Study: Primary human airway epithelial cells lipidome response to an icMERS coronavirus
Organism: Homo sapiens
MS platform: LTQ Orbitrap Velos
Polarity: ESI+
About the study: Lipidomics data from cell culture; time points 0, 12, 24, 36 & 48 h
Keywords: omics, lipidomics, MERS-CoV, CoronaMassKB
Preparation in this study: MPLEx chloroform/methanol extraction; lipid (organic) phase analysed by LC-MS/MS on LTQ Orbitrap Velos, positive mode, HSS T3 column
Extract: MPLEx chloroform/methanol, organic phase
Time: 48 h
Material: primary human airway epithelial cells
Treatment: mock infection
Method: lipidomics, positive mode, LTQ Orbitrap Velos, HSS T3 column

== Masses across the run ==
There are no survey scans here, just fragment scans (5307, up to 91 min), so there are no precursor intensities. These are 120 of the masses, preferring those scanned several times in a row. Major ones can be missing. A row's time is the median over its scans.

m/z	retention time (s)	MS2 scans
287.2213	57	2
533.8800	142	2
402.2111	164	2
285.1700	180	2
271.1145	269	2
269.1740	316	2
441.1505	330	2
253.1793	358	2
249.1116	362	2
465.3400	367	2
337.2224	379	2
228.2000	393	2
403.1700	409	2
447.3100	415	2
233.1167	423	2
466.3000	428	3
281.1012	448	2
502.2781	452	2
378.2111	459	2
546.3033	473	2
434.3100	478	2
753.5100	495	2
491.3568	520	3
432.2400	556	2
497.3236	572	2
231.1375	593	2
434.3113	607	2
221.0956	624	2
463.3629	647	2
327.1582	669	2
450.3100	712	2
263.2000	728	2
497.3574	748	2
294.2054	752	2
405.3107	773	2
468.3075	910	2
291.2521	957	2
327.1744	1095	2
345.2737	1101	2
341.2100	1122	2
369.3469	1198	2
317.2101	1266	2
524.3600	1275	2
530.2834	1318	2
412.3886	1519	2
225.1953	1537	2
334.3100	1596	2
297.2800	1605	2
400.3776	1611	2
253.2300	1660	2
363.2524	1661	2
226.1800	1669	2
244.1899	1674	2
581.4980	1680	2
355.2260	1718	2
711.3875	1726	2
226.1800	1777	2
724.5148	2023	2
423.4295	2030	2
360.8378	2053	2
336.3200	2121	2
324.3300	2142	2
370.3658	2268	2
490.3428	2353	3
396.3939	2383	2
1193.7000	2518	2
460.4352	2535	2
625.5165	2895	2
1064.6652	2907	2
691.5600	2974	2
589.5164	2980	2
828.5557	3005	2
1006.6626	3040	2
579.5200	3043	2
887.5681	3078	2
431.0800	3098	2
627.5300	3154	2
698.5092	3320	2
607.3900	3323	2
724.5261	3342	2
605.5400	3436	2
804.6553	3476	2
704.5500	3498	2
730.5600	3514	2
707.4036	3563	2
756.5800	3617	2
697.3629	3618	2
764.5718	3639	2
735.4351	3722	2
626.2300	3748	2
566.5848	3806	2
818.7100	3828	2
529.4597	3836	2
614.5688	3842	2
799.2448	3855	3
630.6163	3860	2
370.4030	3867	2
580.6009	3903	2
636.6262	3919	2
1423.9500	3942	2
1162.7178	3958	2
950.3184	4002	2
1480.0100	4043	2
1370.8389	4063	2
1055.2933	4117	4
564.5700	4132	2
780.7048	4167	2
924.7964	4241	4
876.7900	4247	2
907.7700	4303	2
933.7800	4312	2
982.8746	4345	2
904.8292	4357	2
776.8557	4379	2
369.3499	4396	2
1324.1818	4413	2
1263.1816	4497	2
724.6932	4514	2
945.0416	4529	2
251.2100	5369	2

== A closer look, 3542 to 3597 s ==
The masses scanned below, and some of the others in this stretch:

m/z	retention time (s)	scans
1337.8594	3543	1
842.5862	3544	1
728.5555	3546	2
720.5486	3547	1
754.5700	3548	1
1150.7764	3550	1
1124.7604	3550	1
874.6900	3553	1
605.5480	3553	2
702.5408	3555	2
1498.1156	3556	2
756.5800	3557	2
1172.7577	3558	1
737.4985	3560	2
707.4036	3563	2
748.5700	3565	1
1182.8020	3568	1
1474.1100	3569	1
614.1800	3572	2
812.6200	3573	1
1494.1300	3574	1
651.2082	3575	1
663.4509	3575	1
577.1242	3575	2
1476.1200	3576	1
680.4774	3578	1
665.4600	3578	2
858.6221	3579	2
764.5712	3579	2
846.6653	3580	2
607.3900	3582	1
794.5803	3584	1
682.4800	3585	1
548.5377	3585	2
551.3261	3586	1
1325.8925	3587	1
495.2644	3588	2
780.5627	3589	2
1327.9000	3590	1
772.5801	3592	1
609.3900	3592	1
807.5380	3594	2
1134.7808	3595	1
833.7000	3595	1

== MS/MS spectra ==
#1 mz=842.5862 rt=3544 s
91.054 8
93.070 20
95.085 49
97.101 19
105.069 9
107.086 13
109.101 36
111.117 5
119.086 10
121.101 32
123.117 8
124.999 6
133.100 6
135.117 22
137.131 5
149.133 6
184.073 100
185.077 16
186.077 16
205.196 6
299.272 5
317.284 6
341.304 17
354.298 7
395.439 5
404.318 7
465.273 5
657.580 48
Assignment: [M+H]+ of PS 40:3, C46H84NO10P (rule-based lipid annotation).
Peak formulas, by exact mass: 657.580: C43H77O4+; 341.304: C21H41O3+; 317.284: C22H37O+; 299.272: C22H35+; 205.196: C15H25+; 149.133: C11H17+; 137.131: C10H17+; 135.117: C10H15+; 133.100: C10H13+; 123.117: C9H15+; 121.101: C9H13+; 119.086: C9H11+; 111.117: C8H15+; 109.101: C8H13+; 107.086: C8H11+; 105.069: C8H9+; 97.101: C7H13+; 95.085: C7H11+; 93.070: C7H9+; 91.054: C7H7+

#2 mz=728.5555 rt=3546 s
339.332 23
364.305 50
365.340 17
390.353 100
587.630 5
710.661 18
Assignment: Ion formula C41H79NO7P+; adduct and structure open. This scan alone may not settle the call.

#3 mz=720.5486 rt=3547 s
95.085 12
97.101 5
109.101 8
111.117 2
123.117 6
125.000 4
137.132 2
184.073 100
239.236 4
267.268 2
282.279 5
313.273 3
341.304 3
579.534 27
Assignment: Ion formula C39H79NO8P+; adduct and structure open. (p = 0.99). Likely class: Glycerophospholipids.
Peak formulas, by exact mass: 579.534: C37H71O4+; 282.279: C18H36NO+; 184.073: C5H15NO4P+; 125.000: C2H6O4P+; 123.117: C9H15+; 109.101: C8H13+; 97.101: C7H13+; 95.085: C7H11+

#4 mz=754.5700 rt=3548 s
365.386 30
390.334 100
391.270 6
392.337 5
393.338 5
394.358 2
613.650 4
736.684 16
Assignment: Ion formula C43H81NO7P+; adduct and structure open. (p = 0.93). Likely class: Glycerophospholipids. This scan alone may not settle the call.
Peak formulas, by exact mass: 390.334: C25H44NO2+

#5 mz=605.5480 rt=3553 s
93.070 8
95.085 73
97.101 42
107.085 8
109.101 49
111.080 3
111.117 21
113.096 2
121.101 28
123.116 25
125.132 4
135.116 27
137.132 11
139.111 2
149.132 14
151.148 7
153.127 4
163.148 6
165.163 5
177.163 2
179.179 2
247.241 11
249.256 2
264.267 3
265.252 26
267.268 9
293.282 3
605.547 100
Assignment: C39H73O4+; most likely C39H74O5 as [M+H-H2O]+. No structure assigned. (p = 0.95). Likely class: Glycerolipids.
Peak formulas, by exact mass: 605.547: C39H73O4+ precursor; 267.268: C18H35O+; 265.252: C18H33O+; 247.241: C18H31+; 165.163: C12H21+; 163.148: C12H19+; 153.127: C10H17O+; 151.148: C11H19+; 149.132: C11H17+; 137.132: C10H17+; 135.116: C10H15+; 125.132: C9H17+; 123.116: C9H15+; 121.101: C9H13+; 111.117: C8H15+; 109.101: C8H13+; 107.085: C8H11+; 97.101: C7H13+; 95.085: C7H11+; 93.070: C7H9+

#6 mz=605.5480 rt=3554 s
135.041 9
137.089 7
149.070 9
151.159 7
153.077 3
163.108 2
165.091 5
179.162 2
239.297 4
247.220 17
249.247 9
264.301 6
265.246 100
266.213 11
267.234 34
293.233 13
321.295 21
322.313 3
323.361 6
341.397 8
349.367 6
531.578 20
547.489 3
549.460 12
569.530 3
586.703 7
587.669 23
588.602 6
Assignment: Ion formula probably C39H73O4+.

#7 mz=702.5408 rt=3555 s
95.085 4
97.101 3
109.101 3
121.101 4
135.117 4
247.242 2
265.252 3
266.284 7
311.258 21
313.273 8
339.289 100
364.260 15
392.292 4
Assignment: C39H77NO7P+; most likely C39H76NO7P as [M+H]+. No structure assigned. (p = 0.99). Likely class: Glycerophospholipids.
Peak formulas, by exact mass: 364.260: C18H39NO4P+; 339.289: C21H39O3+; 313.273: C19H37O3+; 311.258: C19H35O3+; 266.284: C18H36N+

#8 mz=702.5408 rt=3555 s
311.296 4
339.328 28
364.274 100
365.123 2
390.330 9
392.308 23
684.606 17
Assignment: C39H77NO7P+; most likely C39H76NO7P as [M+H]+. No structure assigned. (p = 0.92) Likely class: Glycerophospholipids. This scan alone may not settle the call.

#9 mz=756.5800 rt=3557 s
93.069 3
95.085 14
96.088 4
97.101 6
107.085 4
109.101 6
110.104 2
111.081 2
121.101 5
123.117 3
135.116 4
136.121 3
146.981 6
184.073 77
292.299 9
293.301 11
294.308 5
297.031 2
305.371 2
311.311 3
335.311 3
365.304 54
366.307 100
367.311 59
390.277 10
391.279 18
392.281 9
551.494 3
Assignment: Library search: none. No confident formula. Small ions: 109.101 C8H13+, 97.101 C7H13+, 95.085 C7H11+.

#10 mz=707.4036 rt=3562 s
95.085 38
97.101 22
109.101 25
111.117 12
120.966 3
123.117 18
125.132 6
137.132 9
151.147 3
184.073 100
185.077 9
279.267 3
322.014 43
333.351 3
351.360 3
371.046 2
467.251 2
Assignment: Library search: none. No confident formula. Small ions: 137.132 C10H17+, 125.132 C9H17+, 123.117 C9H15+, 111.117 C8H15+, 109.101 C8H13+, 97.101 C7H13+, 95.085 C7H11+.

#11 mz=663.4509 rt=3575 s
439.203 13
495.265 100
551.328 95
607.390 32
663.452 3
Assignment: Likely Tris(2,4-di-tert-butylphenyl)phosphate, CC(C)(C)c1ccc(OP(=O)(Oc2ccc(C(C)(C)C)cc2C(C)(C)C)Oc2ccc(C(C)(C)C)cc2C(C)(C)C)c(C(C)(C)C)c1 (C42H63O4P, [M+H]+). (p = 0.80). Likely class: Organic phosphoric acids and derivatives.
Peak formulas, by exact mass: 663.452: C42H64O4P+ precursor; 607.390: C38H56O4P+; 551.328: C34H48O4P+; 495.265: C30H40O4P+; 439.203: C26H32O4P+
Candidates for C42H63O4P [M+H]+, with the chance of each: 80% Tris(2,4-di-tert-butylphenyl)phosphate, CC(C)(C)c1ccc(OP(=O)(Oc2ccc(C(C)(C)C)cc2C(C)(C)C)Oc2ccc(C(C)(C)C)cc2C(C)(C)C)c(C(C)(C)C)c1; 4% tris(3,5-ditert-butylphenyl) phosphate, CC(C)(C)c1cc(OP(=O)(Oc2cc(C(C)(C)C)cc(C(C)(C)C)c2)Oc2cc(C(C)(C)C)cc(C(C)(C)C)c2)cc(C(C)(C)C)c1; 16% other

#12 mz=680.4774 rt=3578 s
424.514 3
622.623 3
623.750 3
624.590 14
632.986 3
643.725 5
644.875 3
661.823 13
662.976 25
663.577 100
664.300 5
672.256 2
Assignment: Ion formula probably C42H67NO4P+. Another ion of the same compound would help confirm this. Much of the strong signal is not assigned to this ion.

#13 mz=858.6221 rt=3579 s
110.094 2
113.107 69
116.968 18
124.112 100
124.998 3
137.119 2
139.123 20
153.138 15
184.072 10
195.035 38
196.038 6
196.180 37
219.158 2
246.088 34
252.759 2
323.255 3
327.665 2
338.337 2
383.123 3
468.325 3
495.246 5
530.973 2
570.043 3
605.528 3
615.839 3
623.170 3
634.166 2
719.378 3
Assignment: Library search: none. No confident formula. Small ions: 153.138 C9H17N2+, 139.123 C8H15N2+, 124.112 C8H14N+, 113.107 C6H13N2+.

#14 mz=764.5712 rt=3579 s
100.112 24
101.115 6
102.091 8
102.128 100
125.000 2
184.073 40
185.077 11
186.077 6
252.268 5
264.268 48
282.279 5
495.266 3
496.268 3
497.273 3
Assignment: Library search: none. No confident formula. Small ions: 102.128 C6H16N+, 102.091 C5H12NO+, 100.112 C6H14N+.

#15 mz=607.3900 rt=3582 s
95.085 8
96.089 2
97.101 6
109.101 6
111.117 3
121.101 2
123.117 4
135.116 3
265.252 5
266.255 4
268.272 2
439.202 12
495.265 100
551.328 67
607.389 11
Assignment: C38H56O4P+; most likely C38H55O4P as [M+H]+. No structure assigned. (p = 0.81).
Peak formulas, by exact mass: 607.389: C38H56O4P+ precursor; 551.328: C34H48O4P+; 495.265: C30H40O4P+; 439.202: C26H32O4P+; 265.252: C18H33O+; 109.101: C8H13+; 97.101: C7H13+; 95.085: C7H11+
Candidates for C38H55O4P [M+H]+, with the chance of each: 15% CC(C)(C)c1ccc(OP(=O)(Oc2ccc(C(C)(C)C)cc2C(C)(C)C)Oc2ccc(C(C)(C)C)cc2C(C)(C)C)cc1 (in silico); 6% (2-tert-butylphenyl) bis(2,4-ditert-butylphenyl) phosphate, CC(C)(C)c1ccc(OP(=O)(Oc2ccccc2C(C)(C)C)Oc2ccc(C(C)(C)C)cc2C(C)(C)C)c(C(C)(C)C)c1; 79% other

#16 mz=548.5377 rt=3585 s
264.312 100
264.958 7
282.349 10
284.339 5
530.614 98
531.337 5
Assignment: Ion formula C36H70NO2+; adduct and structure open. This scan alone may not settle the call. Much of the strong signal is not assigned to this ion.

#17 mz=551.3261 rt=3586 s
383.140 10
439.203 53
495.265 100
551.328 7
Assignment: C34H48O4P+; most likely C34H47O4P as [M+H]+. No structure assigned. (p = 0.75).
Peak formulas, by exact mass: 551.328: C34H48O4P+ precursor; 495.265: C30H40O4P+; 439.203: C26H32O4P+; 383.140: C22H24O4P+
Candidates for C34H47O4P [M+H]+, with the chance of each: 28% bis(2,4-ditert-butylphenyl) phenyl phosphate, CC(C)(C)c1ccc(OP(=O)(Oc2ccccc2)Oc2ccc(C(C)(C)C)cc2C(C)(C)C)c(C(C)(C)C)c1; 3% CC(C)(C)c1ccc(OP(=O)(Oc2ccc(C(C)(C)C)cc2)Oc2ccc(C(C)(C)C)cc2C(C)(C)C)cc1 (in silico); 69% other

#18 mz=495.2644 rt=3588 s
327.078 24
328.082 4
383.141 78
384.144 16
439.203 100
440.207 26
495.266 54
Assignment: Ion formula C30H40O4P+; adduct and structure open. (p = 1.00). Likely class: Organic phosphoric acids and derivatives.
Peak formulas, by exact mass: 495.266: C30H40O4P+ precursor; 439.203: C26H32O4P+; 383.141: C22H24O4P+; 327.078: C18H16O4P+

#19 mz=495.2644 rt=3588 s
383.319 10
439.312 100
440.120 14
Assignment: Ion formula C30H40O4P+; adduct and structure open. This scan alone may not settle the call. Much of the strong signal is not assigned to this ion.

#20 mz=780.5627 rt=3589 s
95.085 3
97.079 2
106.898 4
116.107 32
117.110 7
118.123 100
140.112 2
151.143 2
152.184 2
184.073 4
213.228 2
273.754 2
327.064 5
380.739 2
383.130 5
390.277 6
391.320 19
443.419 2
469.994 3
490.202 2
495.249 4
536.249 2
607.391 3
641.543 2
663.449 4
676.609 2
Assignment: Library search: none. No confident formula. Small ions: 118.123 C6H16NO+, 116.107 C6H14NO+.

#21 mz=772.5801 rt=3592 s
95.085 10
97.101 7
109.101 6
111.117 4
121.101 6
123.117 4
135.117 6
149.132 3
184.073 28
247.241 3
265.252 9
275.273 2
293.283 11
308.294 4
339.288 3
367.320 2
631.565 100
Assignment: Ion formula C43H83NO8P+; adduct and structure open. (p = 1.00). Likely class: Glycerophospholipids.
Peak formulas, by exact mass: 631.565: C41H75O4+; 308.294: C20H38NO+; 293.283: C20H37O+; 265.252: C18H33O+; 184.073: C5H15NO4P+; 135.117: C10H15+; 121.101: C9H13+; 109.101: C8H13+; 97.101: C7H13+; 95.085: C7H11+

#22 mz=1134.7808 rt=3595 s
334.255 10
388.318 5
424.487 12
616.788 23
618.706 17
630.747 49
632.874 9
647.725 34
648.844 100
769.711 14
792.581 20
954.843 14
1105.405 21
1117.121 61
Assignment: Ion formula probably C60H112NO18+. Another ion of the same compound would help confirm this.

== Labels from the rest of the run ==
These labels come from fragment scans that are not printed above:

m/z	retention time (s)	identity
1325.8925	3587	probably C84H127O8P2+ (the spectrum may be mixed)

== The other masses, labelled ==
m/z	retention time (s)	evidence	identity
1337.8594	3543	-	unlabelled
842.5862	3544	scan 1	PS 40:3, C46H84NO10P [M+H]+
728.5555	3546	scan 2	probably C41H79NO7P+
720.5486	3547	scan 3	C39H79NO8P+
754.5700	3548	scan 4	probably C43H81NO7P+
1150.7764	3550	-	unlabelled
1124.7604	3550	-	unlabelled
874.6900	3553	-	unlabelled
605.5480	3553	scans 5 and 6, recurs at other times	probably C39H74O5 [M+H-H2O]+ (perhaps background, or a peak's tail)
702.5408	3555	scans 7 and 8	probably C39H76NO7P [M+H]+
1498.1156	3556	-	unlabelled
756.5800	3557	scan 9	unlabelled
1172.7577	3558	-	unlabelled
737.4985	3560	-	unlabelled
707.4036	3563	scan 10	unlabelled
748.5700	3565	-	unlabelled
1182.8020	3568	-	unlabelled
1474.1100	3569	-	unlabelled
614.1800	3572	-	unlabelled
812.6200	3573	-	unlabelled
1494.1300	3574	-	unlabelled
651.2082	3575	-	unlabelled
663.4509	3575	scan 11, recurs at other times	likely Tris(2,4-di-tert-butylphenyl)phosphate, C42H63O4P [M+H]+, usually a lab contaminant (perhaps background, or a peak's tail)
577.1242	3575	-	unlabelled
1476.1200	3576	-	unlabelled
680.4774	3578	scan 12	tentatively C42H67NO4P+ (the spectrum may be mixed)
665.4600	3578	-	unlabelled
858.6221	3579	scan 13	unlabelled
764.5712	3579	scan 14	unlabelled
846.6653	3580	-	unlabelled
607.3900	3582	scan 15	probably C38H55O4P [M+H]+
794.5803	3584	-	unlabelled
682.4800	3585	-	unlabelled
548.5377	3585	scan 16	probably C36H70NO2+ (the spectrum may be mixed)
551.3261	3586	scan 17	probably C34H47O4P [M+H]+
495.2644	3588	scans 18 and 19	C30H40O4P+
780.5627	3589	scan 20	unlabelled
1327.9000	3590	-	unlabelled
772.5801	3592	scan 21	C43H83NO8P+
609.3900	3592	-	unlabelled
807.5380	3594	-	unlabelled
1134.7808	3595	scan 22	tentatively C60H112NO18+
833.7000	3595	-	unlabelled